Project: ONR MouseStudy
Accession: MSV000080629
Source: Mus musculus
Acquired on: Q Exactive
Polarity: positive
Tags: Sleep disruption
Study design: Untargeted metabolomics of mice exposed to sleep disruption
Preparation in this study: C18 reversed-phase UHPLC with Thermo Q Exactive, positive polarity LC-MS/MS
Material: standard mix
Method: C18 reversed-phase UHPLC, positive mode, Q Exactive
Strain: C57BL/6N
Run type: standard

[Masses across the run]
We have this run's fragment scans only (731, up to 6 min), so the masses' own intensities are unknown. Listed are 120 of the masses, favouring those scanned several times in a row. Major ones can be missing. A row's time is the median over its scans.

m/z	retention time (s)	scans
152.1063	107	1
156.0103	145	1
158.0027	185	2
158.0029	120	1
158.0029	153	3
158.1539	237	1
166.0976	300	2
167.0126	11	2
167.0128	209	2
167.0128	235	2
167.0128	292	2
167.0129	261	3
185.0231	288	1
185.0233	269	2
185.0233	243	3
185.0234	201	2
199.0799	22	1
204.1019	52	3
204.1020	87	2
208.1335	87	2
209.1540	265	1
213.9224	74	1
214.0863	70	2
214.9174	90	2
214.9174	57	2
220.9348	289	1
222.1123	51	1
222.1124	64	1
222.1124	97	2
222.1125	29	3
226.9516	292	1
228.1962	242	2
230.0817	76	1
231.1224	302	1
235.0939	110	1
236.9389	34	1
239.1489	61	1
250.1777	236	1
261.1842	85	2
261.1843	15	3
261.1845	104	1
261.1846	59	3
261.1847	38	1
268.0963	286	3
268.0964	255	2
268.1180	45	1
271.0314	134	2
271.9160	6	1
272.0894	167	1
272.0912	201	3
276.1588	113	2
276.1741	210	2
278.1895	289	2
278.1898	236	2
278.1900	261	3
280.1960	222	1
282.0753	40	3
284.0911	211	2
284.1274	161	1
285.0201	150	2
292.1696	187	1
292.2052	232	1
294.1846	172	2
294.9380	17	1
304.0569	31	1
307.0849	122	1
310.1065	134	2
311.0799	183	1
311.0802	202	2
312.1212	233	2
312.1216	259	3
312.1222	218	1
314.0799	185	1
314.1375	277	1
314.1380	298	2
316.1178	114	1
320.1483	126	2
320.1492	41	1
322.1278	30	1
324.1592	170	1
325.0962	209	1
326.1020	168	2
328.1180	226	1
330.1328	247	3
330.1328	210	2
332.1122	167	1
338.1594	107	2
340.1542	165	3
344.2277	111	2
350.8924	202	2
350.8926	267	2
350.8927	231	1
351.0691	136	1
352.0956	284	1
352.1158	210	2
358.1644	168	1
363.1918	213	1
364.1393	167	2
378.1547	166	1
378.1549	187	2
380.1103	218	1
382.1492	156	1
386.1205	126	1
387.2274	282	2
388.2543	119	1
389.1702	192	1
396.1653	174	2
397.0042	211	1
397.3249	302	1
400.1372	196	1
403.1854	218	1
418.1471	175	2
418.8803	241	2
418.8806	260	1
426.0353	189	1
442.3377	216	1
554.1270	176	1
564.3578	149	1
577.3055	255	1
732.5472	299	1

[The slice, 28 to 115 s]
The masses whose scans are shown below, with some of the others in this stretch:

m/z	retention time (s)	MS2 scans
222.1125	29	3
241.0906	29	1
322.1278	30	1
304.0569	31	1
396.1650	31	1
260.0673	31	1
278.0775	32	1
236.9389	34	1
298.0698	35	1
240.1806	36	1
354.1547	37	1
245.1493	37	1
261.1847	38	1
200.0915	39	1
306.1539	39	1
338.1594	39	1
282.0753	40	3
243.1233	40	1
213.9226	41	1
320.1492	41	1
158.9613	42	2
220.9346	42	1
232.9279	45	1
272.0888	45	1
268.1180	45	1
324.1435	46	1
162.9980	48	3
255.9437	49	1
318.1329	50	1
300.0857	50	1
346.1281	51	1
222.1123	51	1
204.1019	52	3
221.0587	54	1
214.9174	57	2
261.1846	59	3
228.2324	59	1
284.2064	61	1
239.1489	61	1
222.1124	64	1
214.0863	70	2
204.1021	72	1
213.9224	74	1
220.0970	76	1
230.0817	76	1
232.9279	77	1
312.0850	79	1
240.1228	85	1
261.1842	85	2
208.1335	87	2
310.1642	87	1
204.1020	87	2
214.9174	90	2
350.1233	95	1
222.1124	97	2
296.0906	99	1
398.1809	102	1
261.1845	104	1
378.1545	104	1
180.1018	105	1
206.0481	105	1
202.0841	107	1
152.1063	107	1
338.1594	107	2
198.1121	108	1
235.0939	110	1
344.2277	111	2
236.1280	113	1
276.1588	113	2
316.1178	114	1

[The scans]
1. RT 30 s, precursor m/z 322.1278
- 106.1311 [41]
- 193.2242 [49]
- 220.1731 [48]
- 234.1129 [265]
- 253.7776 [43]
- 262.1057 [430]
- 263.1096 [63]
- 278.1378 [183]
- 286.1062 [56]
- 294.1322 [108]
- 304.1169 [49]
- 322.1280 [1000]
Neutral losses: H2O to 304.1169, CO to 294.1322, 2 H2O to 286.1062, CO2 to 278.1378. No formula scored well. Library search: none.

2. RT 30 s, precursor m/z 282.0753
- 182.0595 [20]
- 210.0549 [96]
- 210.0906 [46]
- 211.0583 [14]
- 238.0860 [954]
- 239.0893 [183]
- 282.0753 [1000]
C16H12NO4+; most likely C16H11NO4 as [M+H]+. No structure assigned. (p = 0.82).
Annotated peaks: 210.0549: C13H8NO2+ loss of C3H4O2; 210.0906: C14H12NO+ loss of C2O3; 238.0860: C15H12NO2+ loss of CO2; 282.0753: precursor

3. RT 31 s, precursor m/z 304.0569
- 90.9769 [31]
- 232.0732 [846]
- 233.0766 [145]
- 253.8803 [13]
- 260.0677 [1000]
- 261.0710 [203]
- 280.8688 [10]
Tentative composition C16H11NNaO4+. (p = 0.57).
Chance of each structure for C16H11NO4 [M+Na]+: O=C(O)C(=O)N1c2ccccc2CC(=O)c2ccccc21 (in silico) 6%; O=C(O)C(=O)N1c2ccccc2C2OC2c2ccccc21 (in silico) 4%; something else 90%
Annotated peaks: 232.0732: C14H11NNaO+ loss of C2O3; 260.0677: C15H11NNaO2+ loss of CO2

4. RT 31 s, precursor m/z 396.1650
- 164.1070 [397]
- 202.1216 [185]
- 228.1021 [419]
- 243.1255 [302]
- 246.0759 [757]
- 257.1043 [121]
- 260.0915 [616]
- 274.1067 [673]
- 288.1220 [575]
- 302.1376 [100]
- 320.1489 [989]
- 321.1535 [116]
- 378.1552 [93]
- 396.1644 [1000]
Tentative composition C19H26NO8+. (p = 0.65).
Annotated peaks: 164.1070: C10H14NO+; 202.1216: C13H16NO+; 228.1021: C14H14NO2+; 243.1255: C15H17NO2+•; 246.0759: C13H12NO4+; 257.1043: C15H15NO3+•; 260.0915: C14H14NO4+; 274.1067: C15H16NO4+; 288.1220: C16H18NO4+; 302.1376: C17H20NO4+ loss of C2H6O4; 320.1489: C17H22NO5+ loss of C2H4O3; 378.1552: C19H24NO7+ loss of H2O; 396.1644: precursor

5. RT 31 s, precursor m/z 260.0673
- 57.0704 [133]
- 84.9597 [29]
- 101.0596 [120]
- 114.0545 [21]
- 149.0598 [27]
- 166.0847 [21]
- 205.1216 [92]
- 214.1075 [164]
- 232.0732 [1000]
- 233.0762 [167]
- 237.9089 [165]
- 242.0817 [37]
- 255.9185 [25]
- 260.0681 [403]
Tentative composition C12H15KNO3+. Another ion of the same compound would help confirm this. (p = 0.83).
Annotated peaks: 57.0704: C4H9+; 101.0596: C5H9O2+; 232.0732: C11H15KNO2+ loss of CO; 260.0681: precursor

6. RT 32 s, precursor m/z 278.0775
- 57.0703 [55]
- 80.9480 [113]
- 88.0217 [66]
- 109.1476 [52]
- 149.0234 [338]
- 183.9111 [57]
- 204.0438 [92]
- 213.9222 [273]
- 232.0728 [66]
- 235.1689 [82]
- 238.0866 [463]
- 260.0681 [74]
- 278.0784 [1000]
C15H13NNaO3+; most likely C15H13NO3 as [M+Na]+. No structure assigned. This scan alone may not settle the call. (p = 0.89).
Annotated peaks: 149.0234: C8H5O3+; 232.0728: C14H11NNaO+ loss of CH2O2; 238.0866: C15H12NO2+ loss of HNaO; 260.0681: C15H11NNaO2+ loss of H2O; 278.0784: precursor

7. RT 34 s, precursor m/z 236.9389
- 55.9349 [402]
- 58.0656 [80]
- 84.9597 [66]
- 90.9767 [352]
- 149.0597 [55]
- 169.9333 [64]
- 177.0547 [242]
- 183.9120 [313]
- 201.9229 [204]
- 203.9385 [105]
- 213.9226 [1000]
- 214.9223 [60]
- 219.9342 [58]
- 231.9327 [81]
Likely inorganic or metal-containing ion. (p = 0.80)

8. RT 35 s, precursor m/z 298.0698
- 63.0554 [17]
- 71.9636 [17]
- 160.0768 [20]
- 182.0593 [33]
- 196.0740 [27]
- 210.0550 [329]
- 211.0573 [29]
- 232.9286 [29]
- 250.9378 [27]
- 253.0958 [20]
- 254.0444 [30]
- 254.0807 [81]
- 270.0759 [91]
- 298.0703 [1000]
Neutral losses: CO to 270.0759, CO2 to 254.0807. No formula scored well. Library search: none.

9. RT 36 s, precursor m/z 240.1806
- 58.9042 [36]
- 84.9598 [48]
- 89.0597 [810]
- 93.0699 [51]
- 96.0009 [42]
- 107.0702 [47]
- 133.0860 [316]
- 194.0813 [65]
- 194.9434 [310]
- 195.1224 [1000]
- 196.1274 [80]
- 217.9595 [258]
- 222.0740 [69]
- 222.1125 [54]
C10H26NO5+; most likely C10H22O5 as [M+NH4]+. No structure assigned. (p = 0.77). Likely class: Organooxygen compounds.
Chance of each structure for C10H22O5 [M+NH4]+: 3,6,9,12-Tetraoxatetradecan-1-ol, CCOCCOCCOCCOCCO 48%; something else 52%
Annotated peaks: 89.0597: C4H9O2+; 93.0699: C7H9+; 107.0702: C4H11O3+; 195.1224: C8H19O5+ loss of C2H7N

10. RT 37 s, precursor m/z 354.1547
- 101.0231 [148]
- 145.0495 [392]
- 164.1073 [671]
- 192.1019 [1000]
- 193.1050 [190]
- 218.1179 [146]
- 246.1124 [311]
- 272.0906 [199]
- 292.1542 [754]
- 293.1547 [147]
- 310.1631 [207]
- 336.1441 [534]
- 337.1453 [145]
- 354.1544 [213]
C17H24NO7+; most likely C17H23NO7 as [M+H]+. No structure assigned. (p = 0.97).
Annotated peaks: 101.0231: C4H5O3+; 145.0495: C6H9O4+; 164.1073: C10H14NO+; 192.1019: C11H14NO2+; 218.1179: C13H16NO2+; 246.1124: C14H16NO3+; 272.0906: C15H14NO4+; 292.1542: C16H22NO4+ loss of CH2O3; 336.1441: C17H22NO6+ loss of H2O; 354.1544: precursor

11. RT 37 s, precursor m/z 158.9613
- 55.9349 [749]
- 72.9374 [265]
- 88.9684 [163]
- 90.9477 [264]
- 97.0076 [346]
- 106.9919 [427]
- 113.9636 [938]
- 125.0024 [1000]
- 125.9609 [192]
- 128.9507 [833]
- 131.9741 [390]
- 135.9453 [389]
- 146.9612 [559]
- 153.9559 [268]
Likely inorganic or metal-containing ion. (p = 0.80)

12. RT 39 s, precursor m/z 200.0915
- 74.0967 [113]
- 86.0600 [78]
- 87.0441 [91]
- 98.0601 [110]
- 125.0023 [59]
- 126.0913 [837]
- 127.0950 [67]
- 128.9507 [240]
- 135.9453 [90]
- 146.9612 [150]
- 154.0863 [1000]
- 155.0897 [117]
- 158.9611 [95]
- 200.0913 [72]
C9H14NO4+; most likely C9H13NO4 as [M+H]+. No structure assigned. (p = 0.75).
Chance of each structure for C9H13NO4 [M+H]+: 4-(2,6-dioxopiperidin-1-yl)butanoic acid, O=C(O)CCCN1C(=O)CCCC1=O 13%; something else 87%
Annotated peaks: 86.0600: C4H8NO+; 87.0441: C4H7O2+; 98.0601: C5H8NO+; 126.0913: C7H12NO+ loss of C2H2O3; 154.0863: C8H12NO2+ loss of CH2O2; 200.0913: precursor

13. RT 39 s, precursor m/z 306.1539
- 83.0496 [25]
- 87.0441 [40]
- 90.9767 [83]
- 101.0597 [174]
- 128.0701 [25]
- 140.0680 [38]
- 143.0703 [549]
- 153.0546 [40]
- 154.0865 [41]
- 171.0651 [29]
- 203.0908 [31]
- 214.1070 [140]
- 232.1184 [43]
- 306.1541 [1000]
Ranked ion formulas (unconfirmed): C13H24NO7+, score 0.67. Assuming C13H24NO7+: assigned ions: 232.1184 C10H18NO5+, 214.1070 C10H16NO4+, 203.0908 C9H15O5+, 171.0651 C8H11O4+, 154.0865 C8H12NO2+, 153.0546 C8H9O3+, 143.0703 C7H11O3+, 101.0597 C5H9O2+, 87.0441 C4H7O2+, 83.0496 C5H7O+. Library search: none.

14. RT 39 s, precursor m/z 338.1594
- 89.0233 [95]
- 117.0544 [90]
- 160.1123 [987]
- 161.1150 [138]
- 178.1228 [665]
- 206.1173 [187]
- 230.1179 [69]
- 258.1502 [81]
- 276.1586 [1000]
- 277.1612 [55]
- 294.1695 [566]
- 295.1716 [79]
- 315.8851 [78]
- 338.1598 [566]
C17H24NO6+; most likely C17H23NO6 as [M+H]+. No structure assigned. (p = 0.73).
Annotated peaks: 89.0233: C3H5O3+; 117.0544: C5H9O3+; 160.1123: C11H14N+; 178.1228: C11H16NO+; 206.1173: C12H16NO2+; 230.1179: C14H16NO2+; 276.1586: C16H22NO3+ loss of CH2O3; 294.1695: C16H24NO4+ loss of CO2; 338.1598: precursor

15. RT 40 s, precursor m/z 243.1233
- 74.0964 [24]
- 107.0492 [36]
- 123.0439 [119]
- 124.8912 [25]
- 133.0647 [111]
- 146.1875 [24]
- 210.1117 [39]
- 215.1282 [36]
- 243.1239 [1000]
Neutral losses: CO to 215.1282. Low-mass fragments fit 123.0439 C7H7O2+, 107.0492 C7H7O+, 74.0964 C4H12N+. No formula scored well. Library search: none.

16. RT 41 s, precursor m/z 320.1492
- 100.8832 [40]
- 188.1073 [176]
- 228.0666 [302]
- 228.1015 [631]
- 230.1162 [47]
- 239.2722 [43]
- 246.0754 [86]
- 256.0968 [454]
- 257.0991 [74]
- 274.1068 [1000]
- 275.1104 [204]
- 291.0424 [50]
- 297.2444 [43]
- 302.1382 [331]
C17H22NO5+; most likely C17H21NO5 as [M+H]+. No structure assigned. (p = 0.89).
Annotated peaks: 188.1073: C12H14NO+; 228.1015: C14H14NO2+ loss of C3H8O3; 246.0754: C13H12NO4+ loss of C4H10O; 256.0968: C15H14NO3+; 274.1068: C15H16NO4+ loss of C2H6O; 302.1382: C17H20NO4+ loss of H2O

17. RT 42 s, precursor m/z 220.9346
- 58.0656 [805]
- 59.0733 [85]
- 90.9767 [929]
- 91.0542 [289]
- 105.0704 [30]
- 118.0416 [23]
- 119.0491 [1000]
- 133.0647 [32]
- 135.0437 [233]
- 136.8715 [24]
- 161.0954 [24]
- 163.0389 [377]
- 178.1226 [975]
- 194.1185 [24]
No formula scored well. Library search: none.

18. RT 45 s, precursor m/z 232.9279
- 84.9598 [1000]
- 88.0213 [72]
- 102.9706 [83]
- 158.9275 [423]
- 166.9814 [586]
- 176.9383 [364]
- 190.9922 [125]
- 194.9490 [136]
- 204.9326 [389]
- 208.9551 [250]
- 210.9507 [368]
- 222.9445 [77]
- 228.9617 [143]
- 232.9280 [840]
Likely inorganic or metal-containing ion. (p = 0.80)

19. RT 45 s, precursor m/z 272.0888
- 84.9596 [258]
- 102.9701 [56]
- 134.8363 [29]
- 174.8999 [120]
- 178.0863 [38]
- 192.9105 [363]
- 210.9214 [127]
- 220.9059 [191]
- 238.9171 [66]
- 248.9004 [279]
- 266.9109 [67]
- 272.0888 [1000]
Likely inorganic or metal-containing ion. (p = 0.80)

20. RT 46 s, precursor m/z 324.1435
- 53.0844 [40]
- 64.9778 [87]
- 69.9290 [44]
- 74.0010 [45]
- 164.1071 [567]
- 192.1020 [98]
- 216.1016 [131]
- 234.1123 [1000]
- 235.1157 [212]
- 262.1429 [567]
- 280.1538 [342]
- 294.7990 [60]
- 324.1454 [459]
Tentative composition C16H22NO6+. (p = 0.63).
Annotated peaks: 164.1071: C10H14NO+; 192.1020: C11H14NO2+; 216.1016: C13H14NO2+; 234.1123: C13H16NO3+ loss of C3H6O3; 262.1429: C15H20NO3+ loss of CH2O3; 280.1538: C15H22NO4+ loss of CO2; 324.1454: precursor

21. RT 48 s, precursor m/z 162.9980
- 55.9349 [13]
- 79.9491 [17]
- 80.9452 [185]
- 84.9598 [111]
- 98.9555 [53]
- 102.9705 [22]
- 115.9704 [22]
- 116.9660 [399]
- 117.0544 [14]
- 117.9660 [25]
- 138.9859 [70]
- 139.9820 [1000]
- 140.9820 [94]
Likely inorganic or metal-containing ion. (p = 0.80)

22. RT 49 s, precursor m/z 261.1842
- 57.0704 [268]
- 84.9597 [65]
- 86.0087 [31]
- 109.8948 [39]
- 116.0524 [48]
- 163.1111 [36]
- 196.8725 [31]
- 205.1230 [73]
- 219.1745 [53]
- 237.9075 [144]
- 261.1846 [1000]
Tentative composition C17H25O2+. This scan alone may not settle the call. (p = 0.88).
Annotated peaks: 57.0704: C4H9+; 163.1111: C11H15O+ loss of C6H10O; 205.1230: C13H17O2+ loss of C4H8; 219.1745: C15H23O+ loss of C2H2O; 261.1846: precursor

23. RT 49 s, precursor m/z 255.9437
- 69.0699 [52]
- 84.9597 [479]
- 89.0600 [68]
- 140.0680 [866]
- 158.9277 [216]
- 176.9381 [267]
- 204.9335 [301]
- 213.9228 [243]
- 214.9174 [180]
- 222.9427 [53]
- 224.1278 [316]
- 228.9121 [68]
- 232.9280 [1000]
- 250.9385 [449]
Likely inorganic or metal-containing ion. (p = 0.80)

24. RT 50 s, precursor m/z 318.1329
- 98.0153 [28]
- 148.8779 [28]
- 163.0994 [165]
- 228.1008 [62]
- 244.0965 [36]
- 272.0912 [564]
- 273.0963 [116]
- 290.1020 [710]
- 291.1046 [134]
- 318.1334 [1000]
C17H20NO5+; most likely C17H19NO5 as [M+H]+. No structure assigned. (p = 0.88).
Annotated peaks: 163.0994: C10H13NO+•; 228.1008: C14H14NO2+ loss of C3H6O3; 244.0965: C14H14NO3+ loss of C3H6O2; 272.0912: C15H14NO4+ loss of C2H6O; 290.1020: C15H16NO5+ loss of C2H4; 318.1334: precursor

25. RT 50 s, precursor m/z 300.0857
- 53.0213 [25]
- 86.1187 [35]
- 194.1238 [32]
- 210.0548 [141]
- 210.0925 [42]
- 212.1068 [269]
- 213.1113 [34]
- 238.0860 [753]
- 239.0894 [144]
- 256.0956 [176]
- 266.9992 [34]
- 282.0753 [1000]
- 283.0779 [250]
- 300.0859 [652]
The ion is C16H14NO5+. (p = 0.96).
Annotated peaks: 210.0548: C13H8NO2+ loss of C3H6O3; 212.1068: C14H14NO+ loss of C2O4; 238.0860: C15H12NO2+ loss of CH2O3; 256.0956: C15H14NO3+ loss of CO2; 282.0753: C16H12NO4+ loss of H2O; 300.0859: precursor

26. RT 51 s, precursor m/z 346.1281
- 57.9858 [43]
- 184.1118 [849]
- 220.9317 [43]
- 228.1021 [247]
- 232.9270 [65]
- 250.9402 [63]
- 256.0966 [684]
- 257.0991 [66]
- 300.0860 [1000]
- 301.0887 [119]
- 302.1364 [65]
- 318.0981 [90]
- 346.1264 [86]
Tentative composition C18H20NO6+. (p = 0.85).
Annotated peaks: 184.1118: C13H14N+; 228.1021: C14H14NO2+; 256.0966: C15H14NO3+ loss of C3H6O3; 300.0860: C16H14NO5+ loss of C2H6O; 318.0981: C16H16NO6+ loss of C2H4; 346.1264: precursor

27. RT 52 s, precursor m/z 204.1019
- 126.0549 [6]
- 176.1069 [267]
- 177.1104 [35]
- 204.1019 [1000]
The ion is C12H14NO2+. (p = 0.99).
Annotated peaks: 176.1069: C11H14NO+ loss of CO; 204.1019: precursor

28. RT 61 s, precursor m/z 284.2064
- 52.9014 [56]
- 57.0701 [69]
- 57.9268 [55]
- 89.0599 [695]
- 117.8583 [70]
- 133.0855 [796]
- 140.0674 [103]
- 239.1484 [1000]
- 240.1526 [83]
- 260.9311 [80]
C12H30NO6+; most likely C12H26O6 as [M+NH4]+. No structure assigned. (p = 0.90). Likely class: Organooxygen compounds.
Chance of each structure for C12H26O6 [M+NH4]+: 3,6,9,12,15-Pentaoxaheptadecan-1-ol, CCOCCOCCOCCOCCOCCO 44%; something else 56%
Annotated peaks: 57.0701: C4H9+; 89.0599: C4H9O2+; 133.0855: C6H13O3+; 239.1484: C10H23O6+ loss of C2H7N

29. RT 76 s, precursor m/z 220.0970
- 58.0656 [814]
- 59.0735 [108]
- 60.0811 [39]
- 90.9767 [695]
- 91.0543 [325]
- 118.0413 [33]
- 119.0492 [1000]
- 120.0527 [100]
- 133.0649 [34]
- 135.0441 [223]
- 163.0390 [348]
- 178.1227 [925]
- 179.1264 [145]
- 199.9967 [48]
Tentative composition C12H14NO3+. This scan alone may not settle the call. (p = 0.70).
Annotated peaks: 58.0656: C3H8N+; 91.0543: C7H7+; 119.0492: C8H7O+; 135.0441: C8H7O2+ loss of C4H7NO; 163.0390: C9H7O3+ loss of C3H7N

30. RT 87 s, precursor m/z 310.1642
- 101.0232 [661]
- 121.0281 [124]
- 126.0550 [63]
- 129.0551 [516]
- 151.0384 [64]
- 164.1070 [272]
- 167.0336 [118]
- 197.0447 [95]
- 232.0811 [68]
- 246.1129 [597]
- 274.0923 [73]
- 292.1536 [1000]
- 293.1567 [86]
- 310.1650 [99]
The ion is C16H24NO5+. (p = 0.99).
Annotated peaks: 101.0232: C4H5O3+; 121.0281: C7H5O2+; 126.0550: C6H8NO2+; 129.0551: C6H9O3+; 151.0384: C8H7O3+; 164.1070: C10H14NO+; 167.0336: C8H7O4+; 197.0447: C9H9O5+; 246.1129: C14H16NO3+; 292.1536: C16H22NO4+ loss of H2O; 310.1650: precursor

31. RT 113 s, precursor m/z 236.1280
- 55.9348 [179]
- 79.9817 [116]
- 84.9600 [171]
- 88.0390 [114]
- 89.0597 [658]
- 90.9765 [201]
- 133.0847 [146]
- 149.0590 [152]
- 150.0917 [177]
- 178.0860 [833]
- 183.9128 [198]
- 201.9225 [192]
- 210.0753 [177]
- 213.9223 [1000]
Tentative composition C13H18NO3+. Some main peaks are unassigned, so the spectrum may be mixed.

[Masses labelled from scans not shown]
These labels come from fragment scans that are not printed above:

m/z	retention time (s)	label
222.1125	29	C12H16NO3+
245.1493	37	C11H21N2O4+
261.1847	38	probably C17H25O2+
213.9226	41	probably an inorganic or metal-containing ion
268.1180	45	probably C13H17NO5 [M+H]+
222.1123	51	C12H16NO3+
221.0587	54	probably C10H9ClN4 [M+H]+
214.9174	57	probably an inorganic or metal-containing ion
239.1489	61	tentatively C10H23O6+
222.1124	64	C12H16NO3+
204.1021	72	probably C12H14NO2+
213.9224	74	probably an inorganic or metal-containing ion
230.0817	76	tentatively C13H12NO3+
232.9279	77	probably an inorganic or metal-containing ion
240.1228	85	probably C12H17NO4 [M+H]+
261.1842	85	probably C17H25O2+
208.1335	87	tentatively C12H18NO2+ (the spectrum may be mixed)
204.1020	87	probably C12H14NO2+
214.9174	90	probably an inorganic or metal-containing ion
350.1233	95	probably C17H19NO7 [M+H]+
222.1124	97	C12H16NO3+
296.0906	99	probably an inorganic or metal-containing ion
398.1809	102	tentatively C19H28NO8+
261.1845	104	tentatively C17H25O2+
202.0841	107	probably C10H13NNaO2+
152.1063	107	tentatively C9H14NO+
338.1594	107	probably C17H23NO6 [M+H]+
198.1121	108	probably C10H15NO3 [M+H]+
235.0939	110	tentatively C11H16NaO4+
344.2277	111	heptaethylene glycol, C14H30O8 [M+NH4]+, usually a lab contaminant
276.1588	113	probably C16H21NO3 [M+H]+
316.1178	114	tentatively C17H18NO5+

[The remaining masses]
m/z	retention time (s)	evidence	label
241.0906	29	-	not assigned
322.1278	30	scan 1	not assigned
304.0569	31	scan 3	tentatively C16H11NNaO4+
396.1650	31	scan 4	tentatively C19H26NO8+
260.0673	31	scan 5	tentatively C12H15KNO3+
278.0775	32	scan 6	probably C15H13NO3 [M+Na]+
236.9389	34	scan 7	probably an inorganic or metal-containing ion
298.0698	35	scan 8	not assigned
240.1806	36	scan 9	probably C10H22O5 [M+NH4]+
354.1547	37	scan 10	probably C17H23NO7 [M+H]+
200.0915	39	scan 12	probably C9H13NO4 [M+H]+
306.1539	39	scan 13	not assigned
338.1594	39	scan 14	probably C17H23NO6 [M+H]+
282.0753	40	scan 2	probably C16H11NO4 [M+H]+
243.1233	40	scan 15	not assigned
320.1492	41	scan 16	probably C17H21NO5 [M+H]+
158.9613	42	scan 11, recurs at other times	probably an inorganic or metal-containing ion (perhaps background, or a peak's tail)
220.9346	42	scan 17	not assigned
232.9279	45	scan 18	probably an inorganic or metal-containing ion
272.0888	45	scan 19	probably an inorganic or metal-containing ion
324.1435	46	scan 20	tentatively C16H22NO6+
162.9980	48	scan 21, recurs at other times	probably an inorganic or metal-containing ion (perhaps background, or a peak's tail)
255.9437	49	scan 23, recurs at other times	probably an inorganic or metal-containing ion (perhaps background, or a peak's tail)
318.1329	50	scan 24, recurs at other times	probably C17H19NO5 [M+H]+ (perhaps background, or a peak's tail)
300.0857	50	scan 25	C16H14NO5+
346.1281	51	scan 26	tentatively C18H20NO6+
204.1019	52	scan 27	C12H14NO2+
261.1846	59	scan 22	tentatively C17H25O2+
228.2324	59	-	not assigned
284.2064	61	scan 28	probably C12H26O6 [M+NH4]+
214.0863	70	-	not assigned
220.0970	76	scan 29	tentatively C12H14NO3+
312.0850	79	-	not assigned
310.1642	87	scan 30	C16H24NO5+
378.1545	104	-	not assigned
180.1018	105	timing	probably [M+H-H2O]+ of the molecule that gives 198.1121 (C10H15NO3)
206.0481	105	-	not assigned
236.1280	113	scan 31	tentatively C13H18NO3+ (the spectrum may be mixed)

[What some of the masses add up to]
- At 108 s, 2 masses probably come from one molecule, C10H15NO3: 198.1121 [M+H]+ and 180.1018 [M+H-H2O]+.